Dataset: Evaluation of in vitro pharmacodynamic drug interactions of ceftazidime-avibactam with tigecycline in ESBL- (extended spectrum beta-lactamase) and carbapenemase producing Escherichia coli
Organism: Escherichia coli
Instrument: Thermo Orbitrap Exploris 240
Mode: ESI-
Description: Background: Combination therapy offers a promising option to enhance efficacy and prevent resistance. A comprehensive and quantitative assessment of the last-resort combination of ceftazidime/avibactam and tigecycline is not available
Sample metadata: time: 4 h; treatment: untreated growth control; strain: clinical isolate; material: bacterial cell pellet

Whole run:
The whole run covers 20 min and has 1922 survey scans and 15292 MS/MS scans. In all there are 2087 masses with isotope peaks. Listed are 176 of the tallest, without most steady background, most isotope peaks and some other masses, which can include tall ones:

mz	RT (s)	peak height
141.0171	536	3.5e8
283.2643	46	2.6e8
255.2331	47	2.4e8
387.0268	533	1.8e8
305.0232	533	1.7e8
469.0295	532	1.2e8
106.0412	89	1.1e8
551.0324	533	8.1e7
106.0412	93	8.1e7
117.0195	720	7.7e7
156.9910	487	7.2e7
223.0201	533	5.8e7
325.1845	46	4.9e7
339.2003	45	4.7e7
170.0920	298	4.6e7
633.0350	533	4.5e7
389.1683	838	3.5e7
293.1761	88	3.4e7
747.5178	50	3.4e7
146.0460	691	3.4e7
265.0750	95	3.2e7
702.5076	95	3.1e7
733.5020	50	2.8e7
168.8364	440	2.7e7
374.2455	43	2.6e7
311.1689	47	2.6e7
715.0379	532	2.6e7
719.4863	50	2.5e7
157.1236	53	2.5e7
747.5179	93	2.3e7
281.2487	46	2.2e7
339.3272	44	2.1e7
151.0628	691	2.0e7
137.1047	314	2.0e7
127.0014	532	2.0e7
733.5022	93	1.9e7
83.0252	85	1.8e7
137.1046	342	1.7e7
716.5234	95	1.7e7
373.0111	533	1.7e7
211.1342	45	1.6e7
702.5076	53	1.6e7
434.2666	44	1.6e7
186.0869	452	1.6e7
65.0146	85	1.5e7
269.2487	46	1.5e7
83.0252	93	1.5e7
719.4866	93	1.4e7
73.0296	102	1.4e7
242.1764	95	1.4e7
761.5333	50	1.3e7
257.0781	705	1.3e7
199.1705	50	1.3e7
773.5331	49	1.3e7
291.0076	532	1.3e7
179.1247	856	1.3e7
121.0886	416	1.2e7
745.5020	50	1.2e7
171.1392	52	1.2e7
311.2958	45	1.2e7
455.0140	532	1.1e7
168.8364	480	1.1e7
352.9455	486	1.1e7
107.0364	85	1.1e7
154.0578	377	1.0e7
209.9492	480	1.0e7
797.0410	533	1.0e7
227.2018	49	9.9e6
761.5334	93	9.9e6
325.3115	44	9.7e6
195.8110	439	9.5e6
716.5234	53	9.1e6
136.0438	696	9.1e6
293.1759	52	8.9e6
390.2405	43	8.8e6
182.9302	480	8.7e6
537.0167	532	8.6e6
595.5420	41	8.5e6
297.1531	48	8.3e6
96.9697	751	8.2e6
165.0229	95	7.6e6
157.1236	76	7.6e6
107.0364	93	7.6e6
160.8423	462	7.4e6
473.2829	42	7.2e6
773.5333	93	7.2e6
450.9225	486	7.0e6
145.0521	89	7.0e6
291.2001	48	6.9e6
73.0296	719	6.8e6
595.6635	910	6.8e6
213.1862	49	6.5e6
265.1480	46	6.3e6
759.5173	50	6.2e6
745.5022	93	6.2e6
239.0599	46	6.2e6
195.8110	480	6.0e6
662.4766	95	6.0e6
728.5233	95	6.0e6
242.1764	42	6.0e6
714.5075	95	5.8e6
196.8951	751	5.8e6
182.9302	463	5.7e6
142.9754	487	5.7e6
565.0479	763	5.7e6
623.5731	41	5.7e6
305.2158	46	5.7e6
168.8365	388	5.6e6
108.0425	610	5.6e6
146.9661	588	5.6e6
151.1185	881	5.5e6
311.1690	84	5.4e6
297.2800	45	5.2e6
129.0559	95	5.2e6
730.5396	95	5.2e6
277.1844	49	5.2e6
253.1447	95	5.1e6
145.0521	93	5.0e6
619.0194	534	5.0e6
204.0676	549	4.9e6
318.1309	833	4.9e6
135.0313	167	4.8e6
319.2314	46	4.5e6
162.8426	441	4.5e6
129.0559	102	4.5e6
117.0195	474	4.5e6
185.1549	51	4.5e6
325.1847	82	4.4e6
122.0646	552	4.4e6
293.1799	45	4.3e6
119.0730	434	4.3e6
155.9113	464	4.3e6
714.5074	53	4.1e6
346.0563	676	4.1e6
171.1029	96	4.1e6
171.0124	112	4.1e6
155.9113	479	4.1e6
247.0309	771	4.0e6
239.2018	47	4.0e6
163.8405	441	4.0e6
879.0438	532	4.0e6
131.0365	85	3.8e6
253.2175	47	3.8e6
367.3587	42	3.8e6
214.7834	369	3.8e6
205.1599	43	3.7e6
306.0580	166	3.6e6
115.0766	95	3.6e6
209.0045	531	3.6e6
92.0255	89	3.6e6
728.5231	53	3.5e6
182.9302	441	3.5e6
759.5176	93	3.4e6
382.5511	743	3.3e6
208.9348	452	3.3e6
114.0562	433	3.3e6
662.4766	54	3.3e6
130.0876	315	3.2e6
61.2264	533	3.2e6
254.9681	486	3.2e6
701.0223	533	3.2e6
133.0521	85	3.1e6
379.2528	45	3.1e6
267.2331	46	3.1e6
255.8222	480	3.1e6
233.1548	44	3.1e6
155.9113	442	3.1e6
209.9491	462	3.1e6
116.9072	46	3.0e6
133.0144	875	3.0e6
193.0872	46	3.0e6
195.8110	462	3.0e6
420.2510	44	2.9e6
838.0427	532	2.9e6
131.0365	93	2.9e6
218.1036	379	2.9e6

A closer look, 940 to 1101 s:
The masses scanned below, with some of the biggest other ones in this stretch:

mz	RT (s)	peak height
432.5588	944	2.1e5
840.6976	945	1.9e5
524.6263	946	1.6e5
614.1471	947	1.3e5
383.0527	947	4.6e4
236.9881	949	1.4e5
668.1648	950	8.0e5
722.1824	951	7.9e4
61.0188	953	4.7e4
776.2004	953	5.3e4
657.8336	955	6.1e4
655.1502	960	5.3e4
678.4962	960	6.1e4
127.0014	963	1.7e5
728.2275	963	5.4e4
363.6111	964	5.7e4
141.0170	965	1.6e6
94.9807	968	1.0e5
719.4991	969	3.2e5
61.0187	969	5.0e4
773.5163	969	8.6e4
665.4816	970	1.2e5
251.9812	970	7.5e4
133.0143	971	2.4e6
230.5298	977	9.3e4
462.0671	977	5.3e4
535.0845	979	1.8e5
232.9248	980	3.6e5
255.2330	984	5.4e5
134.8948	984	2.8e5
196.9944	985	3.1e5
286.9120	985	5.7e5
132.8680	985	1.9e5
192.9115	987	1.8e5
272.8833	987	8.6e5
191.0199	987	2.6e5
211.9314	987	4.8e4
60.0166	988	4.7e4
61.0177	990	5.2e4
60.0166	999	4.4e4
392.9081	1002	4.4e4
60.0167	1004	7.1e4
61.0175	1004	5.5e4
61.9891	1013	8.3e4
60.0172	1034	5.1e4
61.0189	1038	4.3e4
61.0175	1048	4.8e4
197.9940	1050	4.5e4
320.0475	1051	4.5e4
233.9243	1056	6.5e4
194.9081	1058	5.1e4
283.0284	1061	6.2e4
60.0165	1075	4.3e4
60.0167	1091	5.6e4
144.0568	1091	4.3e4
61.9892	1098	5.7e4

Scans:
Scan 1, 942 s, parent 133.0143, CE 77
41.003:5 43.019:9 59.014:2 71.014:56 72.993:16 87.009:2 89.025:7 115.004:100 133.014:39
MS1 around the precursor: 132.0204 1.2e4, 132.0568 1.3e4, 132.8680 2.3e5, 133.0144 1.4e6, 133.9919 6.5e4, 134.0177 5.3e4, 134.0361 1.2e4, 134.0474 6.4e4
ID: Level 2: Malic acid | C4H6O5 | [M-H]- | O=C(O)CC(O)C(=O)O.
Annotated peaks: 41.003 C2HO- (C2H4O4 lost); 43.019 C2H3O- (C2H2O4 lost); 59.014 C2H3O2- acetate or sugar cross-ring ion; 71.014 C3H3O2- (CH2O3 lost); 72.993 C2HO3- (C2H4O2 lost); 87.009 C3H3O3- (CH2O2 lost); 89.025 C3H5O3- (CO2 lost); 115.004 C4H3O4- (H2O lost); 133.014 precursor

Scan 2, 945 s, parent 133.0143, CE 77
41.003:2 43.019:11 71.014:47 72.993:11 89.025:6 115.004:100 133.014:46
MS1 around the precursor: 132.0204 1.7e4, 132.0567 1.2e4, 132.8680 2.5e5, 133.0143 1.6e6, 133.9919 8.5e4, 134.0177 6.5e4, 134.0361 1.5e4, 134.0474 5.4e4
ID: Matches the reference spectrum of Malic acid. Formula C4H6O5, ion [M-H]-, structure O=C(O)CC(O)C(=O)O.
Annotated peaks: 41.003 C2HO- (C2H4O4 lost); 43.019 C2H3O- (C2H2O4 lost); 71.014 C3H3O2- (CH2O3 lost); 72.993 C2HO3- (C2H4O2 lost); 89.025 C3H5O3- (CO2 lost); 115.004 C4H3O4- (H2O lost); 133.014 precursor

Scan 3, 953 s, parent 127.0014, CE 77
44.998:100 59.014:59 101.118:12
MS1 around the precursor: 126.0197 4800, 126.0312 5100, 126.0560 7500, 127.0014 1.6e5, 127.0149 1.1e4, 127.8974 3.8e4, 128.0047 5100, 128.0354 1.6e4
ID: Reads as salt cluster ion (C3H4O4Na-). This scan alone may not settle the call.

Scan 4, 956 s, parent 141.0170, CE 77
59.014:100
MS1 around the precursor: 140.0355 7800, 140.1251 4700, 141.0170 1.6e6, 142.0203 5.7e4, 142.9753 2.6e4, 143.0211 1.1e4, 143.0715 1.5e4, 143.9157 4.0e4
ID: The ion is C4H6NaO4-. Another ion of the same compound would help confirm this.
Annotated peaks: 59.014 C2H3O2- (C2H3NaO2 lost)

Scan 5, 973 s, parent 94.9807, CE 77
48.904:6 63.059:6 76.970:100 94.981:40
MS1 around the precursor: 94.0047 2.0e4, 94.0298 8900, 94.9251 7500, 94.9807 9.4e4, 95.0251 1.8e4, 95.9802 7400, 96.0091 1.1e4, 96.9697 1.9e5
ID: The ion is CH3O3S-.
Annotated peaks: 76.970 CHO2S- (H2O lost); 94.981 precursor
Chance of each structure for CH4O3S [M-H]-: 8% C=S(=O)(O)O; 6% Methanesulfonic acid, CS(=O)(=O)O; 3% hydroxymethanesulfinic acid, O=S(O)CO; 83% other

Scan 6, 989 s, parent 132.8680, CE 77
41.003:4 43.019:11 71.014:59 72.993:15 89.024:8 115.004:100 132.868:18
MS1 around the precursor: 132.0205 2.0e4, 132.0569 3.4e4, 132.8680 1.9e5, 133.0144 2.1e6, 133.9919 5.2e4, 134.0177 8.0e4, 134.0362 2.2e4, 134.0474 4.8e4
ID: No confident match or formula. The spectrum may be mixed.

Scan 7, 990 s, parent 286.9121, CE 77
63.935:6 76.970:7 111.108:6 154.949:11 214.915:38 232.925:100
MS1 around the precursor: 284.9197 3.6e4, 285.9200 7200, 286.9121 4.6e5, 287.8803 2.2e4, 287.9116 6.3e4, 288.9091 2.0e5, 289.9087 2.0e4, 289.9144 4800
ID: Likely inorganic or metal-containing ion. This scan alone may not settle the call.

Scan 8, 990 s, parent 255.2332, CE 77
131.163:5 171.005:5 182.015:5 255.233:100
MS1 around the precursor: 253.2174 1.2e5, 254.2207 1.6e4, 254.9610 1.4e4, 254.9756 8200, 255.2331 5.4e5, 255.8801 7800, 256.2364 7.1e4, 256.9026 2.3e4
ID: The ion is C16H31O2-.

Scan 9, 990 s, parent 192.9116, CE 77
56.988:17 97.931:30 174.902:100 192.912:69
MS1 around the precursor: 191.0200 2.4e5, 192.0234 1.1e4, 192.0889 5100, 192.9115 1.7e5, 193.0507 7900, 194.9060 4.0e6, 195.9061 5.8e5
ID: Likely inorganic or metal-containing ion.

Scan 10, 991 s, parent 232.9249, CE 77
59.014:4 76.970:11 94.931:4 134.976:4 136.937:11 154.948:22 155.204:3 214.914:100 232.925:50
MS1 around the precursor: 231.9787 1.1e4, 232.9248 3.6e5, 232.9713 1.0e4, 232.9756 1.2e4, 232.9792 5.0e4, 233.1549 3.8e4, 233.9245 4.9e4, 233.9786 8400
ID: Likely inorganic or metal-containing ion.

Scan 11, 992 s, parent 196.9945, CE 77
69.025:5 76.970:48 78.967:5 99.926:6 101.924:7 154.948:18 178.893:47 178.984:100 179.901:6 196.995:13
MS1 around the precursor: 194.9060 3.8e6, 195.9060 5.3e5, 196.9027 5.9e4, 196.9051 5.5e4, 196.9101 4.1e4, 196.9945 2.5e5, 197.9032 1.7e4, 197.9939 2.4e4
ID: Likely inorganic or metal-containing ion.

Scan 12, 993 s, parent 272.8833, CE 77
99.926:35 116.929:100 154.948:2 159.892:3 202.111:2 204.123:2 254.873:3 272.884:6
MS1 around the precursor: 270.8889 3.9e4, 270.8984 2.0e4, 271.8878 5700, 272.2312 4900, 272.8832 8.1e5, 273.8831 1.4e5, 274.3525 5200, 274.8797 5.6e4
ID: Likely inorganic or metal-containing ion. This scan alone may not settle the call.

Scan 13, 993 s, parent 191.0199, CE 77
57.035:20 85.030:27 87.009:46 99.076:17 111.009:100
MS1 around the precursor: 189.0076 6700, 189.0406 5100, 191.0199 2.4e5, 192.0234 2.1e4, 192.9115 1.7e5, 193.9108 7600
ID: Tentatively Citric acid, O=C(O)CC(O)(CC(=O)O)C(=O)O (C6H8O7, [M-H]-). Class: Carboxylic acids and derivatives.
Annotated peaks: 57.035 C3H5O-; 85.030 C4H5O2-; 87.009 C3H3O3-; 111.009 C5H3O3- (CH4O4 lost)
Chance of each structure for C6H8O7 [M-H]-: 52% Citric acid, O=C(O)CC(O)(CC(=O)O)C(=O)O; 8% 2-(dioxiran-3-ylmethyl)-2-hydroxybutanedioic acid, O=C(O)CC(O)(CC1OO1)C(=O)O; 4% Glucaro-1,4-lactone, O=C1OC(C(O)C(=O)O)C(O)C1O; 36% other

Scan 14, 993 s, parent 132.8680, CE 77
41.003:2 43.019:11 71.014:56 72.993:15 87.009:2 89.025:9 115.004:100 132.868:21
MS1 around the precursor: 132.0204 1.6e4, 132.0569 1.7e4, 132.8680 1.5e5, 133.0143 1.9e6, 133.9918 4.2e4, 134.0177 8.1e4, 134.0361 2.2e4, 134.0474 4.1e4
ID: Unassigned. The spectrum may be mixed.

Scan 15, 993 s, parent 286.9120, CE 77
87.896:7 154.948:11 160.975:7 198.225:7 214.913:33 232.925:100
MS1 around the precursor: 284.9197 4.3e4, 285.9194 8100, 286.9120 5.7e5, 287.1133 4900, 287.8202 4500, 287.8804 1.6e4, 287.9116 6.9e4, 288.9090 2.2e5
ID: Likely inorganic or metal-containing ion. This scan alone may not settle the call.

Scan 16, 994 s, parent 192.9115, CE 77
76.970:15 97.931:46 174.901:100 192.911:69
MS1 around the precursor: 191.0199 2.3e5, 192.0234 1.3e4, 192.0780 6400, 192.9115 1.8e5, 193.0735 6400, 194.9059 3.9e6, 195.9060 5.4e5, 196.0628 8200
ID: Likely inorganic or metal-containing ion. This scan alone may not settle the call.

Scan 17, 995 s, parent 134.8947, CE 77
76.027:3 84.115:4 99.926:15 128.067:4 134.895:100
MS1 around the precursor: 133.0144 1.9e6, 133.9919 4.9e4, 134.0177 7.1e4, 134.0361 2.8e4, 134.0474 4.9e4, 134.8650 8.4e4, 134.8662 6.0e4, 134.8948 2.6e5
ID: Likely inorganic or metal-containing ion. This scan alone may not settle the call.

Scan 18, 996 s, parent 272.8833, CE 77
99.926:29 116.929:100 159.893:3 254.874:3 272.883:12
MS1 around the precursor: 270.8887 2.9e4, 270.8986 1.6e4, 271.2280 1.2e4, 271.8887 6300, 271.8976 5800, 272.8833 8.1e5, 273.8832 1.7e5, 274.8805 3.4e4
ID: Likely inorganic or metal-containing ion. This scan alone may not settle the call.

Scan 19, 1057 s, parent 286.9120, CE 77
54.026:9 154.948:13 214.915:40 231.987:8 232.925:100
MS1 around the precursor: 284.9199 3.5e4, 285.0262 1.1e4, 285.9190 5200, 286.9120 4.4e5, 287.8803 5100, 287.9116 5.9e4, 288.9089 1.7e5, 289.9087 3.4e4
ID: Likely inorganic or metal-containing ion. This scan alone may not settle the call.

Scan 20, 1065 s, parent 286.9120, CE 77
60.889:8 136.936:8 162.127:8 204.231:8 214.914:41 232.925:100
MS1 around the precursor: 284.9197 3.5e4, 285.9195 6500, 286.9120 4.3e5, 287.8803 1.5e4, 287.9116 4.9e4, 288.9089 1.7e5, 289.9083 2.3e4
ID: Likely inorganic or metal-containing ion.

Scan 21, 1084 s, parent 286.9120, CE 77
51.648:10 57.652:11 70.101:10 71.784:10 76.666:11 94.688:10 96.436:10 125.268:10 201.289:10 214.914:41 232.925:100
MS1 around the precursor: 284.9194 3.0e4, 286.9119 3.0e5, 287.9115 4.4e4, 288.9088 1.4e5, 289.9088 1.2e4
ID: Likely inorganic or metal-containing ion. This scan alone may not settle the call.

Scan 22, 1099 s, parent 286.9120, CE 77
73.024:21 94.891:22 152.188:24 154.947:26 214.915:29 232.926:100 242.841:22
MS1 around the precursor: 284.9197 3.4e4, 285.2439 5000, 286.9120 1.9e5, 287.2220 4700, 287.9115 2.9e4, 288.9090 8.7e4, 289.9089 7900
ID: Likely inorganic or metal-containing ion. This scan alone may not settle the call.

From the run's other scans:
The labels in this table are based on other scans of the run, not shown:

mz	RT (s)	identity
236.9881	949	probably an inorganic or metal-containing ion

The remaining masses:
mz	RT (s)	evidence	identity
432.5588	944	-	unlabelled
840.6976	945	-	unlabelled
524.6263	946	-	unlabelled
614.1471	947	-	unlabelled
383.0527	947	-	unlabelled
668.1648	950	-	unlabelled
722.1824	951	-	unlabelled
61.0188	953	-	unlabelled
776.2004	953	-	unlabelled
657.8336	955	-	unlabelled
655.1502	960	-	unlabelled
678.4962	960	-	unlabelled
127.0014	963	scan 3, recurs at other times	probably a salt cluster ion (perhaps background, or a peak's tail)
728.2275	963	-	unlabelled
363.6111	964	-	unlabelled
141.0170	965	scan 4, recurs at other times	probably C4H6NaO4- (perhaps background, or a peak's tail)
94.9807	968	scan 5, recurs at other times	CH3O3S- (perhaps background, or a peak's tail)
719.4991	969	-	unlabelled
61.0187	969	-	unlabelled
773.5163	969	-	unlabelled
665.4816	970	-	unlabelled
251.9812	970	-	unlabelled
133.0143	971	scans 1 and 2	putatively Malic acid, C4H6O5 [M-H]-
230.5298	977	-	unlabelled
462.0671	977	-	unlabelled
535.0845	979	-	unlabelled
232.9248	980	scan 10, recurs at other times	probably an inorganic or metal-containing ion (perhaps background, or a peak's tail)
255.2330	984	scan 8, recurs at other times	probably C16H31O2- (perhaps background, or a peak's tail)
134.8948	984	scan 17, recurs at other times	probably an inorganic or metal-containing ion (perhaps background, or a peak's tail)
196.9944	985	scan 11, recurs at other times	probably an inorganic or metal-containing ion (perhaps background, or a peak's tail)
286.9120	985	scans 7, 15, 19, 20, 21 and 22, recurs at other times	probably an inorganic or metal-containing ion (perhaps background, or a peak's tail)
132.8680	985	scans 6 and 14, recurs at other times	unlabelled (perhaps background, or a peak's tail)
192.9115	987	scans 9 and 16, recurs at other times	probably an inorganic or metal-containing ion (perhaps background, or a peak's tail)
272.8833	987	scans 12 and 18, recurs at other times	probably an inorganic or metal-containing ion (perhaps background, or a peak's tail)
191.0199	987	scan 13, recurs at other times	tentatively Citric acid, C6H8O7 [M-H]- (perhaps background, or a peak's tail)
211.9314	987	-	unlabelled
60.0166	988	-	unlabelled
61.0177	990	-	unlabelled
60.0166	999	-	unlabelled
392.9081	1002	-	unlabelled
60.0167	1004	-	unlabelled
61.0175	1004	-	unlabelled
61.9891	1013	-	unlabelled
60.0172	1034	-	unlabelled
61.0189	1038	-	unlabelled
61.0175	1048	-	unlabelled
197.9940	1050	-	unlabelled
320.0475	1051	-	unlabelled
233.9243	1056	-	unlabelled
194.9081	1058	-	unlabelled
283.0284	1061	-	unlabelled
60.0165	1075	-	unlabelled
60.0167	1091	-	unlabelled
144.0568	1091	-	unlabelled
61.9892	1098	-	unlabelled